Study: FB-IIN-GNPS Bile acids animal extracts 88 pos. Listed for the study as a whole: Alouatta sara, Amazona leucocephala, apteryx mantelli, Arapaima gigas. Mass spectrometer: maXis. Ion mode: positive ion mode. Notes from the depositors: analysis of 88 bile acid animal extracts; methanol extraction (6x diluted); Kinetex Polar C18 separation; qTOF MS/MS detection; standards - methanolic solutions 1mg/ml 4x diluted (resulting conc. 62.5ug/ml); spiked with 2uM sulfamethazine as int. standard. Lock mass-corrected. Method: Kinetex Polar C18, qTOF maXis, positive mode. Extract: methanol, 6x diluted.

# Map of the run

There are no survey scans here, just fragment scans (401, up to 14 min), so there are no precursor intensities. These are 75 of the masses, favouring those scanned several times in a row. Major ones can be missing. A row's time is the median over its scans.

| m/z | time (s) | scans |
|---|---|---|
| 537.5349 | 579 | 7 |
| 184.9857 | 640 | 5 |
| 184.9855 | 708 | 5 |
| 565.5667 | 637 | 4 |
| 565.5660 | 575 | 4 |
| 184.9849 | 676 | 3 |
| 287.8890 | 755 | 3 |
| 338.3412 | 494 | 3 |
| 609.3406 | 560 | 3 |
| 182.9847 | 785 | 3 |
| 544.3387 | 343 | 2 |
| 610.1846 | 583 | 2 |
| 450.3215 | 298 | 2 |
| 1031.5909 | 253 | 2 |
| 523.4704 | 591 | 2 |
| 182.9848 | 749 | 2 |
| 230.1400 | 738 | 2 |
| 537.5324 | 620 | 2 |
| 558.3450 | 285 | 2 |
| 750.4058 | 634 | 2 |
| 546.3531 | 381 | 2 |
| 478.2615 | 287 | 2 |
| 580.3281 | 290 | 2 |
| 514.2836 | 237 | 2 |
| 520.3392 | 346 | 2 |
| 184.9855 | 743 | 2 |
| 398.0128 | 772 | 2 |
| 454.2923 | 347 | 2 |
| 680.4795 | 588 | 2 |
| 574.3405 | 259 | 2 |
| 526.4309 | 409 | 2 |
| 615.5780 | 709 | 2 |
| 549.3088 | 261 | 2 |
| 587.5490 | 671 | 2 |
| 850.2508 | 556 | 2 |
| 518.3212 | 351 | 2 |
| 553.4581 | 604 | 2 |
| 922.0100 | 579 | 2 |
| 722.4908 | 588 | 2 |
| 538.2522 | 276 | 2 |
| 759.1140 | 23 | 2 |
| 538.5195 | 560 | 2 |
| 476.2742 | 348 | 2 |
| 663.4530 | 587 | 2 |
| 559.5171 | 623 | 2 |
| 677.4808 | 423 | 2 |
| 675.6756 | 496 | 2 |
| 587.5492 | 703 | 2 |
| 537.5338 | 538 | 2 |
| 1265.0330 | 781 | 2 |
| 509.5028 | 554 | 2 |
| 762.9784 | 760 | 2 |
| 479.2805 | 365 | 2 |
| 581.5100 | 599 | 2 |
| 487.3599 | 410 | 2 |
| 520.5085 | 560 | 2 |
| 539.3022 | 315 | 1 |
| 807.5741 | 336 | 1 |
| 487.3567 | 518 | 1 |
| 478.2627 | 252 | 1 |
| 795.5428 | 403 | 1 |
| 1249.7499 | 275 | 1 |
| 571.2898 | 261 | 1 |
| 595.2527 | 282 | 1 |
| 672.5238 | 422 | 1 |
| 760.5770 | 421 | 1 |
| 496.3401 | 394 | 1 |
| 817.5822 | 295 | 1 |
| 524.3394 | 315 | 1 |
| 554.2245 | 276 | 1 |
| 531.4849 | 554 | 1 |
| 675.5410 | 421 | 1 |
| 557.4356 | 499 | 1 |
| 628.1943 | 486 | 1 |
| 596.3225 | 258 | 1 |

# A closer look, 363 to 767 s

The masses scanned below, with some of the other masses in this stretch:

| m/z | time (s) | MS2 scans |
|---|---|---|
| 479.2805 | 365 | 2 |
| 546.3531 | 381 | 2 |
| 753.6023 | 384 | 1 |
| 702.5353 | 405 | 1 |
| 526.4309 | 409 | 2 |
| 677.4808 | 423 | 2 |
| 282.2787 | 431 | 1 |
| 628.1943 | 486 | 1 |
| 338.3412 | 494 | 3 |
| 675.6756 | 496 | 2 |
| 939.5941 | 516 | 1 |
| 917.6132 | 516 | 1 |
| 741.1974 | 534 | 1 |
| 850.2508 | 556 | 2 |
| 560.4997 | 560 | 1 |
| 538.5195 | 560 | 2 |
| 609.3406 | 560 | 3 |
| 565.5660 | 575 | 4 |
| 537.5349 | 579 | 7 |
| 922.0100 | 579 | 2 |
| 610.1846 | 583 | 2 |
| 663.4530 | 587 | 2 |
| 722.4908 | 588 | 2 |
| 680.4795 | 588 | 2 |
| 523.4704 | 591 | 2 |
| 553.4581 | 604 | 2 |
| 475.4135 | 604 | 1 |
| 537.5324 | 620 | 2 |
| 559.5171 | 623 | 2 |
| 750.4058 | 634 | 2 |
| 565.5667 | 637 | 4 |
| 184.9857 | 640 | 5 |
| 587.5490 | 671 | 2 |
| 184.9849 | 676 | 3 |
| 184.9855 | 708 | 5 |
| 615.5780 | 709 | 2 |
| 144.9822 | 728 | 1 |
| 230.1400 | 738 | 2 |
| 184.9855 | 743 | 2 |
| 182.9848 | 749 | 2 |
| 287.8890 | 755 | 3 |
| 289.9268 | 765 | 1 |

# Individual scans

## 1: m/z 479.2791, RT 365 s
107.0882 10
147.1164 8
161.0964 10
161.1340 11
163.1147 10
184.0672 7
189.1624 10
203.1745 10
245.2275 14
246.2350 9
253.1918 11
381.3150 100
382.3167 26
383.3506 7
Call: Fragments with one fitting formula: 147.1164 C11H15+. Formula: undetermined. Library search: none.

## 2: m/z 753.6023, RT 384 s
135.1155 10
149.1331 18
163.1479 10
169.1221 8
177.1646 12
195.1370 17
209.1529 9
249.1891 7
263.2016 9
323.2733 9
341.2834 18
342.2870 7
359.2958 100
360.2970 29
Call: The ion is C48H81O6+.

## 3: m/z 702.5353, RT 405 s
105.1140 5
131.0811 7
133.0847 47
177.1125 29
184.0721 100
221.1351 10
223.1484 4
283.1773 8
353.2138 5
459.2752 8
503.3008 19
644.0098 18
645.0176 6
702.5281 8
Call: Fragments with one fitting formula: 131.0811 C5H11N2O2+, 105.1140 C3H13N4+. Formula: undetermined. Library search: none.

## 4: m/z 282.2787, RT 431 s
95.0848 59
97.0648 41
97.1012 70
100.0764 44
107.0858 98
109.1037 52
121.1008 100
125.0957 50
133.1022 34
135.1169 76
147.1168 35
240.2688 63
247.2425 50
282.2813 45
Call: C18H36NO+; most likely C18H35NO as [M+H]+. No structure assigned. Likely class: Fatty Acyls.
Assigned peaks:
95.0848 C7H11+
97.0648 C6H9O+
97.1012 C7H13+
100.0764 C5H10NO+
107.0858 C8H11+
121.1008 C9H13+
125.0957 C8H13O+
135.1169 C10H15+
147.1168 C11H15+
240.2688 C16H34N+ (C2H2O lost)
247.2425 C18H31+ (H2O + NH3 lost)
282.2813 precursor

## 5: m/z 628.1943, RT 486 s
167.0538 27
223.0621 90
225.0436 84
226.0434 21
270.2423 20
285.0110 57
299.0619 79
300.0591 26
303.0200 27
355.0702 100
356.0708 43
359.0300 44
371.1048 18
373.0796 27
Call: Likely siloxane background ion.

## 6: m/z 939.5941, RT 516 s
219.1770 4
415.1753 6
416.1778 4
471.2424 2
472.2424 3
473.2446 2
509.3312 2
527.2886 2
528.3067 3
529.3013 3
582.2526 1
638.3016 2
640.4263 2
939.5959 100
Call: Tentatively CC(C)(C)c1cc(CCC(=O)OCC(CO)(COC(=O)CCc2cc(C(C)(C)C)c(O)c(C(C)(C)C)c2)COC(=O)CCc2cc(C(C)(C)C)c(O)c(C(C)(C)C)c2)cc(C(C)(C)C)c1O (C56H84O10, [M+Na]+). This ion alone may not settle the call.
Assigned peaks:
415.1753 C23H27O7+
416.1778 C30H24O2+•
472.2424 C25H37NaO7+•
509.3312 C25H49O10+
529.3013 C27H45O10+
939.5959 precursor

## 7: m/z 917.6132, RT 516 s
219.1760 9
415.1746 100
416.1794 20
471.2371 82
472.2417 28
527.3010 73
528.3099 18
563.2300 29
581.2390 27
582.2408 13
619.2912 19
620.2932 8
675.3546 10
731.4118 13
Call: Comes out with scan 6, and together they fit one molecule, C56H84O10, as [M+Na]+ there and [M+H]+ here. Tentatively CC(C)(C)c1cc(CCC(=O)OCC(CO)(COC(=O)CCc2cc(C(C)(C)C)c(O)c(C(C)(C)C)c2)COC(=O)CCc2cc(C(C)(C)C)c(O)c(C(C)(C)C)c2)cc(C(C)(C)C)c1O (C56H84O10, [M+H]+). A better scan would help confirm this.
Ranked candidates for C56H84O10 [M+H]+:
CC(C)(C)c1cc(CCC(=O)OCC(CO)(COC(=O)CCc2cc(C(C)(C)C)c(O)c(C(C)(C)C)c2)COC(=O)CCc2cc(C(C)(C)C)c(O)c(C(C)(C)C)c2)cc(C(C)(C)C)c1O: 68%
none of these: 32%
Assigned peaks:
415.1746 C23H27O7+
471.2371 C27H35O7+
527.3010 C31H43O7+
581.2390 C32H37O10+
619.2912 C36H43O9+
675.3546 C40H51O9+
731.4118 C44H59O9+

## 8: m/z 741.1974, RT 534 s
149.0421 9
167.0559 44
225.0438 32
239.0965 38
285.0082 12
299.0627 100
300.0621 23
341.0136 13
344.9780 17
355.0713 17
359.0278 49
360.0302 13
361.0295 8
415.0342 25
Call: Likely siloxane background ion.

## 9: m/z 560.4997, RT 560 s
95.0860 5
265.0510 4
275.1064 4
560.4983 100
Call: The ion is C34H67NNaO3+. This ion alone may not settle the call.

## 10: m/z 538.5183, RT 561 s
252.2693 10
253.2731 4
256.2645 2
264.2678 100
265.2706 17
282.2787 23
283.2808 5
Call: [M+H]+ of Cer 18:1;O2/16:0, C34H67NO3 (rule-based lipid annotation). Double-bond positions are not determined.
Assigned peaks:
252.2693 C17H34N+
264.2678 C18H34N+
282.2787 C18H36NO+

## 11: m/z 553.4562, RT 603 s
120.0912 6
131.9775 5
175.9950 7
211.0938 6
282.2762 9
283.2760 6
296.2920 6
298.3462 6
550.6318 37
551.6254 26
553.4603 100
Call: Best ion formula, uncertain: C35H62NaO3+. This ion alone may not settle the call.

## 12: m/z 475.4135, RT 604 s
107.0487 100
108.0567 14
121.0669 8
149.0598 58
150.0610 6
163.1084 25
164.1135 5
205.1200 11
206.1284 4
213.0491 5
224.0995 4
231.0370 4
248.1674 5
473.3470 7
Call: Formula candidates: C31H55O3+, score 0.66. Top candidate: [M+H]+ of C31H54O3. Under C31H55O3+: fragments: 149.0598 C9H9O2+, 107.0487 C7H7O+. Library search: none.

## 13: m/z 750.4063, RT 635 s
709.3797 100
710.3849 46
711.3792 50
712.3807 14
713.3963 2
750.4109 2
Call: Formula candidates: C39H60NO13+, score 0.35. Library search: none.

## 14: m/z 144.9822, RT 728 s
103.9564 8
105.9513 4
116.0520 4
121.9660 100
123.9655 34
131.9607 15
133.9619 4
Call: Likely inorganic or metal-containing ion.

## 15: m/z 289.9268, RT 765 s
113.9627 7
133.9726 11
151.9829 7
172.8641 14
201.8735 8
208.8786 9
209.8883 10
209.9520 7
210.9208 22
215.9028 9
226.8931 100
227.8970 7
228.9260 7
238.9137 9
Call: Likely inorganic or metal-containing ion.

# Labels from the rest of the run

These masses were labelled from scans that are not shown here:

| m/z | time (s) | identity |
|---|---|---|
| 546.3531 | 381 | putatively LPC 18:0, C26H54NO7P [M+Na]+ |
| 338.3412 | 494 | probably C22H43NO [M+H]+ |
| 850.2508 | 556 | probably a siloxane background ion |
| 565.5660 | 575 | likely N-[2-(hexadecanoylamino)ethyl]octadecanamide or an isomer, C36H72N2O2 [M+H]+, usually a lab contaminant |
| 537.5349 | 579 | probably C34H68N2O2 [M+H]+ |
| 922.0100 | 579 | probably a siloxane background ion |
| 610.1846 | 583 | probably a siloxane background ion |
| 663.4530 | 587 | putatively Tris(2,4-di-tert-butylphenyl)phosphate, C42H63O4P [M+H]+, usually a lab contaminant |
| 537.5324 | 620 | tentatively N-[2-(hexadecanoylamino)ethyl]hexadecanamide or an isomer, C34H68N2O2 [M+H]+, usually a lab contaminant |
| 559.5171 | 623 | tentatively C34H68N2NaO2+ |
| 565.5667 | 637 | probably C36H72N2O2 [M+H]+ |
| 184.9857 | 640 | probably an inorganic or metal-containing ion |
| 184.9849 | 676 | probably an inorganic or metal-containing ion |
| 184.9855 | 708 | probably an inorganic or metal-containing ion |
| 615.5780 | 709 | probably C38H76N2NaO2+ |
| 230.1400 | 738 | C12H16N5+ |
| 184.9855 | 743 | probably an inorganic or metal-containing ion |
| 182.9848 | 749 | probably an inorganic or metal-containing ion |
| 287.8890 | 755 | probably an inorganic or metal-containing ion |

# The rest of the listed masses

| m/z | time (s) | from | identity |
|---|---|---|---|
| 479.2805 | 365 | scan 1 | unknown |
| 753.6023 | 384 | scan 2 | probably C48H81O6+ |
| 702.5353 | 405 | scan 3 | unknown |
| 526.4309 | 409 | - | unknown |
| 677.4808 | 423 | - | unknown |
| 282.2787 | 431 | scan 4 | probably C18H35NO [M+H]+ |
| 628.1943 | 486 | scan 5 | probably a siloxane background ion |
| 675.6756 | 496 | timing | probably [2M+H]+ of the molecule that gives 338.3412 (C22H43NO) |
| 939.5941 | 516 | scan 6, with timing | probably [M+Na]+ of the molecule that gives 917.6132 (C56H84O10), usually a lab contaminant |
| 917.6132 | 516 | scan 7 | tentatively CC(C)(C)c1cc(CCC(=O)OCC(CO)(COC(=O)CCc2cc(C(C)(C)C)c(O)c(C(C)(C)C)c2)COC(=O)CCc2cc(C(C)(C)C)c(O)c(C(C)(C)C)c2)cc(C(C)(C)C)c1O, C56H84O10 [M+H]+, usually a lab contaminant |
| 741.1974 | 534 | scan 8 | probably a siloxane background ion |
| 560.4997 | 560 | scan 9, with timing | probably [M+Na]+ of the molecule that gives 538.5195 (Cer 18:1;O2/16:0) |
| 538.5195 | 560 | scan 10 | Cer 18:1;O2/16:0, C34H67NO3 [M+H]+ |
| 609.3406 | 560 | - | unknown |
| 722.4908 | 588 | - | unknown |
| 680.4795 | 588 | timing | probably [M+NH4]+ of the molecule that gives 663.4530 (putatively Tris(2,4-di-tert-butylphenyl)phosphate), usually a lab contaminant |
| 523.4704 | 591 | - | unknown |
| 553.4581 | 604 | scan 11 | tentatively C35H62NaO3+ |
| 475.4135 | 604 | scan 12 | unknown |
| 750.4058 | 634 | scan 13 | unknown |
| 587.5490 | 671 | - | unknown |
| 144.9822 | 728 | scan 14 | probably an inorganic or metal-containing ion |
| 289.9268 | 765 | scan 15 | probably an inorganic or metal-containing ion |

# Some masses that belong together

- At 494 s, 2 masses probably come from one molecule, C22H43NO: 338.3412 [M+H]+ and 675.6756 [2M+H]+.
- At 516 s, 2 masses probably come from one molecule, tentatively CC(C)(C)c1cc(CCC(=O)OCC(CO)(COC(=O)CCc2cc(C(C)(C)C)c(O)c(C(C)(C)C)c2)COC(=O)CCc2cc(C(C)(C)C)c(O)c(C(C)(C)C)c2)cc(C(C)(C)C)c1O (C56H84O10), usually a lab contaminant: 917.6132 [M+H]+ and 939.5941 [M+Na]+.
- At 560 s, 2 masses probably come from one molecule, Cer 18:1;O2/16:0 (C34H67NO3): 538.5195 [M+H]+ and 560.4997 [M+Na]+.
- At 587 s, 2 masses probably come from one molecule, putatively Tris(2,4-di-tert-butylphenyl)phosphate (C42H63O4P), usually a lab contaminant: 663.4530 [M+H]+ and 680.4795 [M+NH4]+.